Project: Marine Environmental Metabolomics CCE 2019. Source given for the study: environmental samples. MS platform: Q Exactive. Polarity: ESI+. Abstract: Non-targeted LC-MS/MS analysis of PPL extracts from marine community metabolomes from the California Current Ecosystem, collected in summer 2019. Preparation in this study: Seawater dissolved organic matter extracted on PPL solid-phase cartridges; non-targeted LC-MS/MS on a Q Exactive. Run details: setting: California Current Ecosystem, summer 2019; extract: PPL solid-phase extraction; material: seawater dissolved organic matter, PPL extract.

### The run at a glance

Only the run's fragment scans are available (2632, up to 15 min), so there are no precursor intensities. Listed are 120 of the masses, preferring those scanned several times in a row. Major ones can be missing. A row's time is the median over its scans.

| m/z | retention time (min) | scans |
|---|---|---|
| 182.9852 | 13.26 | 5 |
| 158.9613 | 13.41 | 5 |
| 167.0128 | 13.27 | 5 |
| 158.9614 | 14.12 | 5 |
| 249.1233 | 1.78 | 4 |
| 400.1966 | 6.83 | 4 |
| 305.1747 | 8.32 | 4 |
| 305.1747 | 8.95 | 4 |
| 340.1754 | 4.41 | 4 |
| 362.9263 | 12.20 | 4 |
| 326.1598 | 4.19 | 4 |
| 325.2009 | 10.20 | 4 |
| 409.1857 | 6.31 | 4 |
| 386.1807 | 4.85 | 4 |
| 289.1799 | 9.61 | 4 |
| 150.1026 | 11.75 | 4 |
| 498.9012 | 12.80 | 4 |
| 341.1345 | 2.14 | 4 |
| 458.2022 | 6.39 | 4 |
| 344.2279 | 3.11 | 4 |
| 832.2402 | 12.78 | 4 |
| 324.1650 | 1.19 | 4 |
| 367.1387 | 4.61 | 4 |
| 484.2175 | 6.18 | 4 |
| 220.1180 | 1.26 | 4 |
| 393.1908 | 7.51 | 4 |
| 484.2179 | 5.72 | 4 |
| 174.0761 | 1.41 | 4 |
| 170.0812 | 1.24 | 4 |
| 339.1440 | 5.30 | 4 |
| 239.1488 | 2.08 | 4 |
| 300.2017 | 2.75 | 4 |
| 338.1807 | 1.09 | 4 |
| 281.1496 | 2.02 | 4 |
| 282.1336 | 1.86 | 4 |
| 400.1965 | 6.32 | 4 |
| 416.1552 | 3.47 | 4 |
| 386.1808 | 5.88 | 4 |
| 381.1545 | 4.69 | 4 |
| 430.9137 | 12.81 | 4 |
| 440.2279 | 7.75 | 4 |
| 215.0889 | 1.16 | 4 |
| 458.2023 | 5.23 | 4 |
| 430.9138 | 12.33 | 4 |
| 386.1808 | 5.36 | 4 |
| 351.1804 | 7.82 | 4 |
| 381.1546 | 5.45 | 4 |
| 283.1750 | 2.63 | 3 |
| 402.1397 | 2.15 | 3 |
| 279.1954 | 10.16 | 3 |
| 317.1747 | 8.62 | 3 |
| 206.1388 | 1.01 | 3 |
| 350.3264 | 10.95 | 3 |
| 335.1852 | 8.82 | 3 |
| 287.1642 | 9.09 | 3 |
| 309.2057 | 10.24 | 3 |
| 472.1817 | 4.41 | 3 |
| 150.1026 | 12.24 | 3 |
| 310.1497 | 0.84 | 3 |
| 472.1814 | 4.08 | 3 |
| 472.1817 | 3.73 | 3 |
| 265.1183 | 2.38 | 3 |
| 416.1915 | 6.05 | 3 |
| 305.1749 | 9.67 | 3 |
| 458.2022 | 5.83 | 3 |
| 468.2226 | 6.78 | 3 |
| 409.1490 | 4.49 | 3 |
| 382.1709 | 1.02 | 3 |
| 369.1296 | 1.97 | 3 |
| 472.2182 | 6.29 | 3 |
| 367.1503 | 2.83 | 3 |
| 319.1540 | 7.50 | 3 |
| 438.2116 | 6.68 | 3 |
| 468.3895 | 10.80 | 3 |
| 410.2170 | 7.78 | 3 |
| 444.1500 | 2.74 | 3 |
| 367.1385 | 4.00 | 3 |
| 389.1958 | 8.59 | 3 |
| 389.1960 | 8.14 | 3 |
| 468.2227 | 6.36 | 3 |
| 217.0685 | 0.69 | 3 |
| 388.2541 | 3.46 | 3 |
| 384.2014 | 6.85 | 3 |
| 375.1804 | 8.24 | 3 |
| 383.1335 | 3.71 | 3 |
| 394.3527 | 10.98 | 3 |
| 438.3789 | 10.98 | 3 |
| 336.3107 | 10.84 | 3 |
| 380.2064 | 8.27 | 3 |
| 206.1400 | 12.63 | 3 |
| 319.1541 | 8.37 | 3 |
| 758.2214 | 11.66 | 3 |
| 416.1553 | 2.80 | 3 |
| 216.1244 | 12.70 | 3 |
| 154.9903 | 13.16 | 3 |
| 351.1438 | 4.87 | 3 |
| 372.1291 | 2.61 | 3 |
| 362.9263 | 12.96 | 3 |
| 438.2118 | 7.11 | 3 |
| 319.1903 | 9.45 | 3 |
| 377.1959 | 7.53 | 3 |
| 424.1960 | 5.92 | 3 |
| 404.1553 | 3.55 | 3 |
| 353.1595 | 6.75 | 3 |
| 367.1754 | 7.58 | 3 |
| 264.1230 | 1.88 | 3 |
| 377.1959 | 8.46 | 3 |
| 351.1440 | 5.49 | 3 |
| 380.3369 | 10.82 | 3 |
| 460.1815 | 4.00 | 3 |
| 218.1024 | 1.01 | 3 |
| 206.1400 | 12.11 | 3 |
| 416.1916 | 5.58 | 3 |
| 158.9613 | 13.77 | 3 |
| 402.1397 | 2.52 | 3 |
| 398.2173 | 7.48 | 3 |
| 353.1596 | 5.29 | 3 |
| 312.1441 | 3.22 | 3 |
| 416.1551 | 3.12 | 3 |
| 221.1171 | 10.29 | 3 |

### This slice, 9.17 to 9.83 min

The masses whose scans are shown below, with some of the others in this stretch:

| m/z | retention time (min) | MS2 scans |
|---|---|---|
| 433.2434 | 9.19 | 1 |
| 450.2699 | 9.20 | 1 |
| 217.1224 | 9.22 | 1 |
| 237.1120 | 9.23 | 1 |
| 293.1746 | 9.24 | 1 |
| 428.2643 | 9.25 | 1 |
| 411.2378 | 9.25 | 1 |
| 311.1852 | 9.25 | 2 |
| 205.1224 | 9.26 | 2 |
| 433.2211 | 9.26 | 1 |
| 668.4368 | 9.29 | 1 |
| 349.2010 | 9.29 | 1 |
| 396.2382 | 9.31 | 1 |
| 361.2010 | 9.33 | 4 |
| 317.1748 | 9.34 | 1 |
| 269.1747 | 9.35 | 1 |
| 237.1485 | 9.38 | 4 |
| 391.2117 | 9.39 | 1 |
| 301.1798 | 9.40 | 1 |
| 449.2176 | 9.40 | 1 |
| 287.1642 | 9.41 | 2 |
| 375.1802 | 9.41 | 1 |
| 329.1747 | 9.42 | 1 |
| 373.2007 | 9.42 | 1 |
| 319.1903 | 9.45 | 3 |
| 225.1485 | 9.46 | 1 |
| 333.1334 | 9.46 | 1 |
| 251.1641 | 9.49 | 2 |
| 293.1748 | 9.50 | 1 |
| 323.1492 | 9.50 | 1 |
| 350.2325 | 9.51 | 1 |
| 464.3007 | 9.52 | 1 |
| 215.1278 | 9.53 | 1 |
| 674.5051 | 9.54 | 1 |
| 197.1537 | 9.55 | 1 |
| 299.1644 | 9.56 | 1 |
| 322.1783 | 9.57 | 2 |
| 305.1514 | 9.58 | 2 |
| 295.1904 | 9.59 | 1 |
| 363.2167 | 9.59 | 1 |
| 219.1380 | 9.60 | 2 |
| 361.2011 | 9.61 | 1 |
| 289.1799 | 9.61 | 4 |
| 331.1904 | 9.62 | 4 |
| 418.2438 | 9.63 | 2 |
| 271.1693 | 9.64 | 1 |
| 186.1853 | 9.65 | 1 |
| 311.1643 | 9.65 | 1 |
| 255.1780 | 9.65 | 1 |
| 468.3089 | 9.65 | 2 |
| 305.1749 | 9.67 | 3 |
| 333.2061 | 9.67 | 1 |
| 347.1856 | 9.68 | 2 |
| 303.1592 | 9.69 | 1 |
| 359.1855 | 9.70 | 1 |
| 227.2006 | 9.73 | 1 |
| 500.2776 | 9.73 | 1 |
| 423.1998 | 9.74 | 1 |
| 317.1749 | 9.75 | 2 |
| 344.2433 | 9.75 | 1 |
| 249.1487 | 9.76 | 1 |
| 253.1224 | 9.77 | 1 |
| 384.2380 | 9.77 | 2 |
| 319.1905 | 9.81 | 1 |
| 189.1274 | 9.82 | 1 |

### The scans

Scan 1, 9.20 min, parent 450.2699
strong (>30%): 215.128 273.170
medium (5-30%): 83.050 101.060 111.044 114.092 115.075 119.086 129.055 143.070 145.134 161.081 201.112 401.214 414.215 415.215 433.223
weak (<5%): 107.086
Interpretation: C21H40NO9+; most likely C21H36O9 as [M+NH4]+. No structure assigned.
Peak assignments:
  215.128: C11H19O4+
  201.112: C10H17O4+
  161.081: C7H13O4+
  143.070: C7H11O3+
  129.055: C6H9O3+
  119.086: C9H11+
  115.075: C6H11O2+
  111.044: C6H7O2+
  107.086: C8H11+
  101.060: C5H9O2+
  83.050: C5H7O+

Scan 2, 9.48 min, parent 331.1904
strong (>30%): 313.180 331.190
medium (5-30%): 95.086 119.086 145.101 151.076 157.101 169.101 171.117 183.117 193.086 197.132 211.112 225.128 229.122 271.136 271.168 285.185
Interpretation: The ion is C20H27O4+.
Peak assignments:
  331.190: C20H27O4+ (precursor)
  285.185: C19H25O2+ loss of CH2O2
  225.128: C16H17O+
  211.112: C15H15O+
  193.086: C11H13O3+
  183.117: C14H15+
  171.117: C13H15+
  169.101: C13H13+
  157.101: C12H13+
  151.076: C9H11O2+
  119.086: C9H11+
  95.086: C7H11+

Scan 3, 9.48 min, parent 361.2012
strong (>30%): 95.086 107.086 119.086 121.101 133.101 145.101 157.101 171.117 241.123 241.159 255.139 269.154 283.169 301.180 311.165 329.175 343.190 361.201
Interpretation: The ion is C21H29O5+.
Peak assignments:
  361.201: C21H29O5+ (precursor)
  329.175: C20H25O4+ loss of CH4O
  311.165: C20H23O3+
  301.180: C19H25O3+ loss of C2H4O2
  269.154: C18H21O2+ loss of C3H8O3
  255.139: C17H19O2+
  241.159: C17H21O+
  241.123: C16H17O2+
  171.117: C13H15+
  157.101: C12H13+
  133.101: C10H13+
  121.101: C9H13+
  119.086: C9H11+
  107.086: C8H11+
  95.086: C7H11+

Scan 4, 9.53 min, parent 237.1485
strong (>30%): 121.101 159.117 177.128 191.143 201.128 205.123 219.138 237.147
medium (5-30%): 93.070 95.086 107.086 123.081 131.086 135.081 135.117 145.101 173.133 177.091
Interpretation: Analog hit: parthenolide | C=C1C(=O)OC2C1CCC(C)=CCCC1(C)OC21 | [M+H]+ | delta -12.0000 | -C. Ion C14H21O3+, neutral C14H20O3. The formula is firmer than the structure.
Peak assignments:
  237.147: C14H21O3+ (precursor)
  219.138: C14H19O2+ loss of H2O
  201.128: C14H17O+ loss of 2 H2O
  191.143: C13H19O+ loss of CH2O2
  177.128: C12H17O+ loss of C2H4O2
  177.091: C11H13O2+ loss of C3H8O
  173.133: C13H17+ loss of CH2O2 + H2O
  159.117: C12H15+ loss of C2H6O3
  135.117: C10H15+
  135.081: C9H11O+
  131.086: C10H11+
  123.081: C8H11O+
  121.101: C9H13+
  107.086: C8H11+
  95.086: C7H11+
  93.070: C7H9+

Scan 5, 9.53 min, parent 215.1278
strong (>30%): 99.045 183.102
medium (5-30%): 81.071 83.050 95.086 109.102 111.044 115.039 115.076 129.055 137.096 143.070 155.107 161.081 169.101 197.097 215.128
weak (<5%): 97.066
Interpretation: C11H19O4+; most likely C11H18O4 as [M+H]+. No structure assigned.
Peak assignments:
  215.128: C11H19O4+ (precursor)
  183.102: C10H15O3+ loss of CH4O
  161.081: C7H13O4+ loss of C4H6
  155.107: C9H15O2+ loss of C2H4O2
  143.070: C7H11O3+ loss of C4H8O
  137.096: C9H13O+ loss of C2H6O3
  129.055: C6H9O3+ loss of C5H10O
  115.076: C6H11O2+
  115.039: C5H7O3+
  111.044: C6H7O2+
  109.102: C8H13+
  99.045: C5H7O2+
  97.066: C6H9O+
  95.086: C7H11+
  83.050: C5H7O+
  81.071: C6H9+
Chance of each structure for C11H18O4 [M+H]+:
  0.18 methyl 4,6-dioxodecanoate, CCCCC(=O)CC(=O)CCC(=O)OC
  0.03 methyl 6,9-dioxodecanoate, COC(=O)CCCCC(=O)CCC(C)=O
  0.79 none of these

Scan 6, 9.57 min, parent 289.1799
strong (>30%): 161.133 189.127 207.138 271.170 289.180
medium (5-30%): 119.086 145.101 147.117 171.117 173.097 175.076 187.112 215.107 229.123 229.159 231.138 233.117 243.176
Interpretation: The ion is C18H25O3+.
Peak assignments:
  289.180: C18H25O3+ (precursor)
  271.170: C18H23O2+ loss of H2O
  243.176: C17H23O+ loss of CH2O2
  233.117: C14H17O3+ loss of C4H8
  231.138: C15H19O2+ loss of C3H6O
  229.159: C16H21O+ loss of C2H4O2
  229.123: C15H17O2+ loss of C3H8O
  215.107: C14H15O2+ loss of C4H10O
  207.138: C13H19O2+ loss of C5H6O
  189.127: C13H17O+
  187.112: C13H15O+
  175.076: C11H11O2+
  171.117: C13H15+
  161.133: C12H17+
  147.117: C11H15+
  119.086: C9H11+

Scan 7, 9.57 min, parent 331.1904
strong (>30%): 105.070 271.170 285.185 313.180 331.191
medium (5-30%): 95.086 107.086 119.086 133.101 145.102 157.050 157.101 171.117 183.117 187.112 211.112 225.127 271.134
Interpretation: The ion is C20H27O4+.
Peak assignments:
  331.191: C20H27O4+ (precursor)
  313.180: C20H25O3+ loss of H2O
  285.185: C19H25O2+ loss of CH2O2
  271.170: C18H23O2+ loss of C2H4O2
  271.134: C17H19O3+ loss of C3H8O
  225.127: C16H17O+
  211.112: C15H15O+
  187.112: C13H15O+
  183.117: C14H15+
  171.117: C13H15+
  157.101: C12H13+
  157.050: C7H9O4+
  133.101: C10H13+
  119.086: C9H11+
  107.086: C8H11+
  105.070: C8H9+
  95.086: C7H11+

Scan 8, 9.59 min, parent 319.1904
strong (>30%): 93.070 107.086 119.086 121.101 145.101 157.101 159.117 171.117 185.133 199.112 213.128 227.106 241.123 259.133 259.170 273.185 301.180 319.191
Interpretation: The ion is C19H27O4+.
Peak assignments:
  319.191: C19H27O4+ (precursor)
  301.180: C19H25O3+ loss of H2O
  273.185: C18H25O2+ loss of CH2O2
  259.170: C17H23O2+ loss of C2H4O2
  241.123: C16H17O2+
  213.128: C15H17O+
  199.112: C14H15O+
  185.133: C14H17+
  171.117: C13H15+
  159.117: C12H15+
  157.101: C12H13+
  121.101: C9H13+
  119.086: C9H11+
  107.086: C8H11+
  93.070: C7H9+

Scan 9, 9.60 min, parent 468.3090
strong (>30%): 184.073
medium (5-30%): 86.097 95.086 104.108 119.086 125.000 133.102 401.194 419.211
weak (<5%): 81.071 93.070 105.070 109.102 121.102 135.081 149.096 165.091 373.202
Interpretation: Lipid: LPC 14:0 (C22H46NO7P, [M+H]+).
Peak assignments:
  184.073: C5H15NO4P+
  165.091: C10H13O2+
  133.102: C10H13+
  125.000: C2H6O4P+
  121.102: C9H13+
  119.086: C9H11+
  109.102: C8H13+
  105.070: C8H9+
  104.108: C5H14NO+
  95.086: C7H11+
  93.070: C7H9+
  86.097: C5H12N+
  81.071: C6H9+

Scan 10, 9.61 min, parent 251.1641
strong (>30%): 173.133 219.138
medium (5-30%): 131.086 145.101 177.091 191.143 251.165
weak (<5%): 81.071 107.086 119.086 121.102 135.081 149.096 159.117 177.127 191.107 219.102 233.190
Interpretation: The ion is C15H23O3+.
Peak assignments:
  251.165: C15H23O3+ (precursor)
  219.138: C14H19O2+ loss of CH4O
  191.143: C13H19O+ loss of C2H4O2
  191.107: C12H15O2+ loss of C3H8O
  177.091: C11H13O2+ loss of C4H10O
  173.133: C13H17+ loss of C2H6O3
  149.096: C10H13O+
  131.086: C10H11+
  119.086: C9H11+
  107.086: C8H11+

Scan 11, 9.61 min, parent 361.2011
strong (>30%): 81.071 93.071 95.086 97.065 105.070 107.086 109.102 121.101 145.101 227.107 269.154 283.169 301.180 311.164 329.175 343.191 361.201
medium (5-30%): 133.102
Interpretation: The ion is C21H29O5+.
Peak assignments:
  361.201: C21H29O5+ (precursor)
  343.191: C21H27O4+ loss of H2O
  329.175: C20H25O4+ loss of CH4O
  301.180: C19H25O3+ loss of C2H4O2
  269.154: C18H21O2+ loss of C3H8O3
  227.107: C15H15O2+
  133.102: C10H13+
  121.101: C9H13+
  109.102: C8H13+
  107.086: C8H11+
  105.070: C8H9+
  97.065: C6H9O+
  95.086: C7H11+
  93.071: C7H9+
  81.071: C6H9+

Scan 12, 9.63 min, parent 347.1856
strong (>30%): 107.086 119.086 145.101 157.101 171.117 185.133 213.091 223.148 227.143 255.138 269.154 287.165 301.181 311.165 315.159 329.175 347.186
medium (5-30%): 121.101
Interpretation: The ion is C20H27O5+.
Peak assignments:
  347.186: C20H27O5+ (precursor)
  329.175: C20H25O4+ loss of H2O
  315.159: C19H23O4+ loss of CH4O
  311.165: C20H23O3+ loss of 2 H2O
  301.181: C19H25O3+ loss of CH2O2
  287.165: C18H23O3+ loss of C2H4O2
  269.154: C18H21O2+ loss of C2H6O3
  255.138: C17H19O2+ loss of C3H8O3
  227.143: C16H19O+
  223.148: C17H19+
  213.091: C14H13O2+
  185.133: C14H17+
  171.117: C13H15+
  157.101: C12H13+
  121.101: C9H13+
  119.086: C9H11+
  107.086: C8H11+

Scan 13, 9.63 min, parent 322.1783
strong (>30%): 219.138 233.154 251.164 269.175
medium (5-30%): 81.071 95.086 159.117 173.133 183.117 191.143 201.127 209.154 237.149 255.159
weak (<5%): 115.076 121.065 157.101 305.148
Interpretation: Fragments with one fitting formula: 173.133 C13H17+, 159.117 C12H15+, 95.086 C7H11+, 81.071 C6H9+. Formula: undetermined. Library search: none.

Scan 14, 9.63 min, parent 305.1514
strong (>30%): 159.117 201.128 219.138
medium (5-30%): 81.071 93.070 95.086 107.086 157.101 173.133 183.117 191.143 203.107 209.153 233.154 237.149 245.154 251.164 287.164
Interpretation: Ion formula probably C16H26KO3+. Another ion of the same compound would help confirm this.
Peak assignments:
  251.164: C15H23O3+ loss of CH3K
  237.149: C14H21O3+ loss of C2H5K
  233.154: C15H21O2+
  219.138: C14H19O2+
  201.128: C14H17O+
  191.143: C13H19O+
  183.117: C14H15+
  173.133: C13H17+
  159.117: C12H15+
  157.101: C12H13+
  107.086: C8H11+
  95.086: C7H11+
  93.070: C7H9+
  81.071: C6H9+

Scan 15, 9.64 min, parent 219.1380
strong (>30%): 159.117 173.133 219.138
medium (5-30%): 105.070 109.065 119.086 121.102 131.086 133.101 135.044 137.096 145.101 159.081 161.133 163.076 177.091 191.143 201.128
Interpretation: The ion is C14H19O2+.
Peak assignments:
  219.138: C14H19O2+ (precursor)
  201.128: C14H17O+ loss of H2O
  191.143: C13H19O+ loss of CO
  173.133: C13H17+ loss of CH2O2
  163.076: C10H11O2+ loss of C4H8
  161.133: C12H17+ loss of C2H2O2
  159.117: C12H15+ loss of C2H4O2
  159.081: C11H11O+ loss of C3H8O
  137.096: C9H13O+ loss of C5H6O
  135.044: C8H7O2+ loss of C6H12
  133.101: C10H13+ loss of C4H6O2
  131.086: C10H11+ loss of C4H8O2
  121.102: C9H13+ loss of C5H6O2
  119.086: C9H11+
  109.065: C7H9O+
  105.070: C8H9+

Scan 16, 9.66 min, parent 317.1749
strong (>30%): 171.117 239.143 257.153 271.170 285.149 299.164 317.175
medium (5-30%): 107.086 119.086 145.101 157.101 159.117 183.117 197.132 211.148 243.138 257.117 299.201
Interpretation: The ion is C19H25O4+.
Peak assignments:
  317.175: C19H25O4+ (precursor)
  285.149: C18H21O3+ loss of CH4O
  271.170: C18H23O2+ loss of CH2O2
  257.117: C16H17O3+ loss of C3H8O
  243.138: C16H19O2+ loss of C3H6O2
  239.143: C17H19O+ loss of C2H6O3
  197.132: C15H17+
  183.117: C14H15+
  171.117: C13H15+
  159.117: C12H15+
  157.101: C12H13+
  119.086: C9H11+
  107.086: C8H11+

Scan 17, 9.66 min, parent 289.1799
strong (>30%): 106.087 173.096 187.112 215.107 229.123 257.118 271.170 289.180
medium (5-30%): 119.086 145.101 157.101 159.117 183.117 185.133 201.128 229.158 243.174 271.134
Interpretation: The ion is C18H25O3+.
Peak assignments:
  289.180: C18H25O3+ (precursor)
  271.170: C18H23O2+ loss of H2O
  243.174: C17H23O+ loss of CH2O2
  229.123: C15H17O2+ loss of C3H8O
  215.107: C14H15O2+ loss of C4H10O
  201.128: C14H17O+ loss of C4H8O2
  187.112: C13H15O+
  185.133: C14H17+
  183.117: C14H15+
  159.117: C12H15+
  157.101: C12H13+
  119.086: C9H11+

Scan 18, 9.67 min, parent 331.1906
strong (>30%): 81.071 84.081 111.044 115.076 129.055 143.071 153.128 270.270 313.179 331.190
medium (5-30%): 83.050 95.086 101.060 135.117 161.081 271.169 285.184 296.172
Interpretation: Fragments with one fitting formula: 153.128 C10H17O+, 143.071 C7H11O3+, 135.117 C10H15+, 129.055 C6H9O3+, 115.076 C6H11O2+, 111.044 C6H7O2+, 101.060 C5H9O2+, 95.086 C7H11+, 84.081 C5H10N+, 83.050 C5H7O+, 81.071 C6H9+. Often a marker: 84.081 (lysine or pipecolate immonium); isomers are possible. Formula: undetermined. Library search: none.

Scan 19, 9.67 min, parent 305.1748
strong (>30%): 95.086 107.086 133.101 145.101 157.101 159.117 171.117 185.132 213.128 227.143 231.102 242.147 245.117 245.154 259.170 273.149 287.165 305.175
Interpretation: The ion is C18H25O4+.
Peak assignments:
  305.175: C18H25O4+ (precursor)
  287.165: C18H23O3+ loss of H2O
  273.149: C17H21O3+ loss of CH4O
  259.170: C17H23O2+ loss of CH2O2
  245.154: C16H21O2+ loss of C2H4O2
  231.102: C14H15O3+ loss of C4H10O
  227.143: C16H19O+ loss of C2H6O3
  213.128: C15H17O+ loss of C3H8O3
  185.132: C14H17+
  171.117: C13H15+
  159.117: C12H15+
  157.101: C12H13+
  133.101: C10H13+
  107.086: C8H11+
  95.086: C7H11+

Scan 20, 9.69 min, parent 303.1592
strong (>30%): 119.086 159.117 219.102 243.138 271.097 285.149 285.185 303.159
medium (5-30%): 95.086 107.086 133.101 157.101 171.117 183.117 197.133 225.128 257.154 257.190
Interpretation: The ion is C18H23O4+.
Peak assignments:
  303.159: C18H23O4+ (precursor)
  285.149: C18H21O3+ loss of H2O
  257.154: C17H21O2+ loss of CH2O2
  243.138: C16H19O2+ loss of C2H4O2
  225.128: C16H17O+ loss of C2H6O3
  219.102: C13H15O3+ loss of C5H8O
  197.133: C15H17+
  183.117: C14H15+
  171.117: C13H15+
  159.117: C12H15+
  157.101: C12H13+
  133.101: C10H13+
  119.086: C9H11+
  107.086: C8H11+
  95.086: C7H11+

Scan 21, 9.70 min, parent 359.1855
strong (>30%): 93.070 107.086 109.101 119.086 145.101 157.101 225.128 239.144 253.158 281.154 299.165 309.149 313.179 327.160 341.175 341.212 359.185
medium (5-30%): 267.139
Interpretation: The ion is C21H27O5+.
Peak assignments:
  359.185: C21H27O5+ (precursor)
  341.175: C21H25O4+ loss of H2O
  327.160: C20H23O4+ loss of CH4O
  309.149: C20H21O3+
  299.165: C19H23O3+ loss of C2H4O2
  281.154: C19H21O2+ loss of C2H6O3
  267.139: C18H19O2+ loss of C3H8O3
  239.144: C17H19O+
  225.128: C16H17O+
  157.101: C12H13+
  119.086: C9H11+
  109.101: C8H13+
  107.086: C8H11+
  93.070: C7H9+

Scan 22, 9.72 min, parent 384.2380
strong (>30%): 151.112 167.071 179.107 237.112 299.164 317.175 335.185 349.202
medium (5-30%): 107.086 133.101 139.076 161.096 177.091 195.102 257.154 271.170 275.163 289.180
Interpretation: C20H34NO6+; most likely C20H30O6 as [M+NH4]+. No structure assigned.
Peak assignments:
  349.202: C20H29O5+ loss of H2O + NH3
  289.180: C18H25O3+
  271.170: C18H23O2+
  195.102: C11H15O3+
  179.107: C11H15O2+
  177.091: C11H13O2+
  167.071: C9H11O3+
  161.096: C11H13O+
  151.112: C10H15O+
  139.076: C8H11O2+
  133.101: C10H13+
  107.086: C8H11+

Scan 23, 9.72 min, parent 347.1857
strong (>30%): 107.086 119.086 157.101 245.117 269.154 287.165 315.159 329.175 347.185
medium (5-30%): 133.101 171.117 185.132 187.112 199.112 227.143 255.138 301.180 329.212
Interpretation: The ion is C20H27O5+.
Peak assignments:
  347.185: C20H27O5+ (precursor)
  329.175: C20H25O4+ loss of H2O
  315.159: C19H23O4+ loss of CH4O
  301.180: C19H25O3+ loss of CH2O2
  287.165: C18H23O3+ loss of C2H4O2
  269.154: C18H21O2+ loss of C2H6O3
  245.117: C15H17O3+
  227.143: C16H19O+
  199.112: C14H15O+
  187.112: C13H15O+
  185.132: C14H17+
  171.117: C13H15+
  157.101: C12H13+
  133.101: C10H13+
  119.086: C9H11+
  107.086: C8H11+

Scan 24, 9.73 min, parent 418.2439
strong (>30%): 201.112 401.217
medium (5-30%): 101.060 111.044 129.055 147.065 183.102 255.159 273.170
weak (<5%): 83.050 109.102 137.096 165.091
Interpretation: The ion is C20H36NO8+.
Peak assignments:
  401.217: C20H33O8+ loss of NH3
  273.170: C14H25O5+
  255.159: C14H23O4+
  201.112: C10H17O4+
  183.102: C10H15O3+
  147.065: C6H11O4+
  129.055: C6H9O3+
  111.044: C6H7O2+
  101.060: C5H9O2+
  83.050: C5H7O+

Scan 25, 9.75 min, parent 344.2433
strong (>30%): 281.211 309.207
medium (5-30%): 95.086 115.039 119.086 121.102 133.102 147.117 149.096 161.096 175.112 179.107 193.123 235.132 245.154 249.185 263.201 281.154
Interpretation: C18H34NO5+; most likely C18H30O5 as [M+NH4]+. No structure assigned.
Peak assignments:
  309.207: C18H29O4+ loss of H2O + NH3
  281.211: C17H29O3+ loss of CH5NO2
  263.201: C17H27O2+
  249.185: C16H25O2+
  245.154: C16H21O2+
  179.107: C11H15O2+
  175.112: C12H15O+
  161.096: C11H13O+
  149.096: C10H13O+
  147.117: C11H15+
  133.102: C10H13+
  121.102: C9H13+
  119.086: C9H11+
  115.039: C5H7O3+
  95.086: C7H11+

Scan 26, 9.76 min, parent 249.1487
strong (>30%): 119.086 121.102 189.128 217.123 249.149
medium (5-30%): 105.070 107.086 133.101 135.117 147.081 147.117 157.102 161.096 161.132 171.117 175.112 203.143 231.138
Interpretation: The ion is C15H21O3+.
Peak assignments:
  249.149: C15H21O3+ (precursor)
  231.138: C15H19O2+ loss of H2O
  217.123: C14H17O2+ loss of CH4O
  203.143: C14H19O+ loss of CH2O2
  189.128: C13H17O+ loss of C2H4O2
  175.112: C12H15O+ loss of C3H6O2
  171.117: C13H15+ loss of C2H6O3
  161.132: C12H17+ loss of C3H4O3
  161.096: C11H13O+ loss of C4H8O2
  157.102: C12H13+ loss of C3H8O3
  147.117: C11H15+
  147.081: C10H11O+
  135.117: C10H15+
  133.101: C10H13+
  121.102: C9H13+
  119.086: C9H11+
  107.086: C8H11+
  105.070: C8H9+

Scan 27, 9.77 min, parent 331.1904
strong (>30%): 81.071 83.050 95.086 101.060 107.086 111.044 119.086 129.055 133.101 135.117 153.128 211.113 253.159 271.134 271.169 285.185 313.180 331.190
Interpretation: The ion is C20H27O4+.
Peak assignments:
  331.190: C20H27O4+ (precursor)
  313.180: C20H25O3+ loss of H2O
  285.185: C19H25O2+ loss of CH2O2
  271.169: C18H23O2+ loss of C2H4O2
  271.134: C17H19O3+ loss of C3H8O
  253.159: C18H21O+ loss of C2H6O3
  211.113: C15H15O+
  153.128: C10H17O+
  135.117: C10H15+
  133.101: C10H13+
  129.055: C6H9O3+
  119.086: C9H11+
  111.044: C6H7O2+
  107.086: C8H11+
  101.060: C5H9O2+
  95.086: C7H11+
  83.050: C5H7O+
  81.071: C6H9+

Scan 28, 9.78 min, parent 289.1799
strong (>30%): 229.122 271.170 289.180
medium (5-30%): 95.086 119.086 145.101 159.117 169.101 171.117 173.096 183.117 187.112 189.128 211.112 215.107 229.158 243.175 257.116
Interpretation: The ion is C18H25O3+.
Peak assignments:
  289.180: C18H25O3+ (precursor)
  271.170: C18H23O2+ loss of H2O
  243.175: C17H23O+ loss of CH2O2
  229.122: C15H17O2+ loss of C3H8O
  215.107: C14H15O2+ loss of C4H10O
  211.112: C15H15O+
  189.128: C13H17O+
  187.112: C13H15O+
  183.117: C14H15+
  171.117: C13H15+
  169.101: C13H13+
  159.117: C12H15+
  119.086: C9H11+
  95.086: C7H11+

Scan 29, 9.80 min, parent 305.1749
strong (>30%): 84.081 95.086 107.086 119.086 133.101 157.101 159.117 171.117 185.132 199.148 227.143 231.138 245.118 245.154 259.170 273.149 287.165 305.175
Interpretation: Mass differences fit H2O to 287.165, CH4O to 273.149, C2H4O2 to 245.154, C6H10O4 to 159.117. Fragments with one fitting formula: 157.101 C12H13+, 133.101 C10H13+, 119.086 C9H11+, 107.086 C8H11+, 95.086 C7H11+, 84.081 C5H10N+. Often a marker: 84.081 (lysine or pipecolate immonium); isomers are possible. Formula: undetermined. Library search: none.

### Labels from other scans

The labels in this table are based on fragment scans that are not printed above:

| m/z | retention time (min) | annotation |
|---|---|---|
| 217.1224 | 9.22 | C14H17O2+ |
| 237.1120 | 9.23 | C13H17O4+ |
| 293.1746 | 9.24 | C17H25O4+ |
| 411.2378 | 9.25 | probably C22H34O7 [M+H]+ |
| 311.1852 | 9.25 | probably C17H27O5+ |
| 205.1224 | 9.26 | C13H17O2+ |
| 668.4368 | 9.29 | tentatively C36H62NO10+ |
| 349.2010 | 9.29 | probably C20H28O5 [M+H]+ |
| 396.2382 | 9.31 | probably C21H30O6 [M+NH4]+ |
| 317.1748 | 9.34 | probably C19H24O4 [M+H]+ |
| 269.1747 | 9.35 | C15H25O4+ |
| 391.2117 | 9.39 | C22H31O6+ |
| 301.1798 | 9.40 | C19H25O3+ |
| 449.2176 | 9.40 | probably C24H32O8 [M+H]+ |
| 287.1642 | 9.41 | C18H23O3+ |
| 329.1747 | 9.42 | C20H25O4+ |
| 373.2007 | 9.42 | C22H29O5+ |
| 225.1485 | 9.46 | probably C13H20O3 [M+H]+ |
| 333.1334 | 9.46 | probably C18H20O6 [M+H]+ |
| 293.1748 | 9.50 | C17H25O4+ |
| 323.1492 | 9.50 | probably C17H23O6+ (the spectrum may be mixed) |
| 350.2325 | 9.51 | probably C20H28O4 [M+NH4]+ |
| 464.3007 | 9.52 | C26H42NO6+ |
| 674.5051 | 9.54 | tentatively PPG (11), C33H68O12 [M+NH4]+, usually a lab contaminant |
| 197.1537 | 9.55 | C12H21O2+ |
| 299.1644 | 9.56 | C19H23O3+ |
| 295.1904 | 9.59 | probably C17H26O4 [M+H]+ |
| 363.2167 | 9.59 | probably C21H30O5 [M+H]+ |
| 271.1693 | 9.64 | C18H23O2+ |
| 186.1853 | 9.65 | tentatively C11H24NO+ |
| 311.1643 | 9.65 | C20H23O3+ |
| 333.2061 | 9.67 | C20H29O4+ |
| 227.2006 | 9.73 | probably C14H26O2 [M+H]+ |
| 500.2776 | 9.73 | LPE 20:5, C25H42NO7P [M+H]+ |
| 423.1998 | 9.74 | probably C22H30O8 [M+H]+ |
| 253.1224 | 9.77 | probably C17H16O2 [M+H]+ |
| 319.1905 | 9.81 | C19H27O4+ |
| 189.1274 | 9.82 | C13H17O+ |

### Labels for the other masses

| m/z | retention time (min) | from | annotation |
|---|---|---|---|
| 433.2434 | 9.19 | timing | probably [M+H]+ of the molecule that gives 450.2699 (C21H36O9) |
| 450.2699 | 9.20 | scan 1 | probably C21H36O9 [M+NH4]+ |
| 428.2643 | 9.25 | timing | probably [M+NH4]+ of the molecule that gives 411.2378 (C22H34O7) |
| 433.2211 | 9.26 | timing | probably [M+Na]+ of the molecule that gives 411.2378 (C22H34O7) |
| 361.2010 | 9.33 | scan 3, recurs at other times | C21H29O5+ (perhaps background, or a peak's tail) |
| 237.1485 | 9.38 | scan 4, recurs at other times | probably C14H20O3 [M+H]+ (perhaps background, or a peak's tail) |
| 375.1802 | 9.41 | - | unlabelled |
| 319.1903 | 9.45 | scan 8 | C19H27O4+ |
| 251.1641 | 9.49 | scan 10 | C15H23O3+ |
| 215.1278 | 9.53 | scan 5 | probably C11H18O4 [M+H]+ |
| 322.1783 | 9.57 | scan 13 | unlabelled |
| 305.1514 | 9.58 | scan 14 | tentatively C16H26KO3+ |
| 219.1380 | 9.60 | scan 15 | C14H19O2+ |
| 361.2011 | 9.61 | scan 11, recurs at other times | C21H29O5+ (perhaps background, or a peak's tail) |
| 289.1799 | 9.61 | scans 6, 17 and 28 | C18H25O3+ |
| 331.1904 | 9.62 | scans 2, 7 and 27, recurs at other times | C20H27O4+ (perhaps background, or a peak's tail) |
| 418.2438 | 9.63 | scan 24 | C20H36NO8+ |
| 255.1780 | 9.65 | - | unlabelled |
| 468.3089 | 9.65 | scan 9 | LPC 14:0, C22H46NO7P [M+H]+ |
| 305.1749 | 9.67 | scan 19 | C18H25O4+ |
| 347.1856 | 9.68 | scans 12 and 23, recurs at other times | C20H27O5+ (perhaps background, or a peak's tail) |
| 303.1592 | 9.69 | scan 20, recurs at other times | C18H23O4+ (perhaps background, or a peak's tail) |
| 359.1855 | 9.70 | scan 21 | C21H27O5+ |
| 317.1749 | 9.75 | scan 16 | C19H25O4+ |
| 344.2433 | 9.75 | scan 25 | probably C18H30O5 [M+NH4]+ |
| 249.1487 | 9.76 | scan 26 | C15H21O3+ |
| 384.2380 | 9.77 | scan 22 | probably C20H30O6 [M+NH4]+ |

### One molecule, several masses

- At 9.20 min, 2 masses probably come from one molecule, C21H36O9: 450.2699 [M+NH4]+ and 433.2434 [M+H]+.
- At 9.25 min, 3 masses probably come from one molecule, C22H34O7: 411.2378 [M+H]+, 433.2211 [M+Na]+ and 428.2643 [M+NH4]+.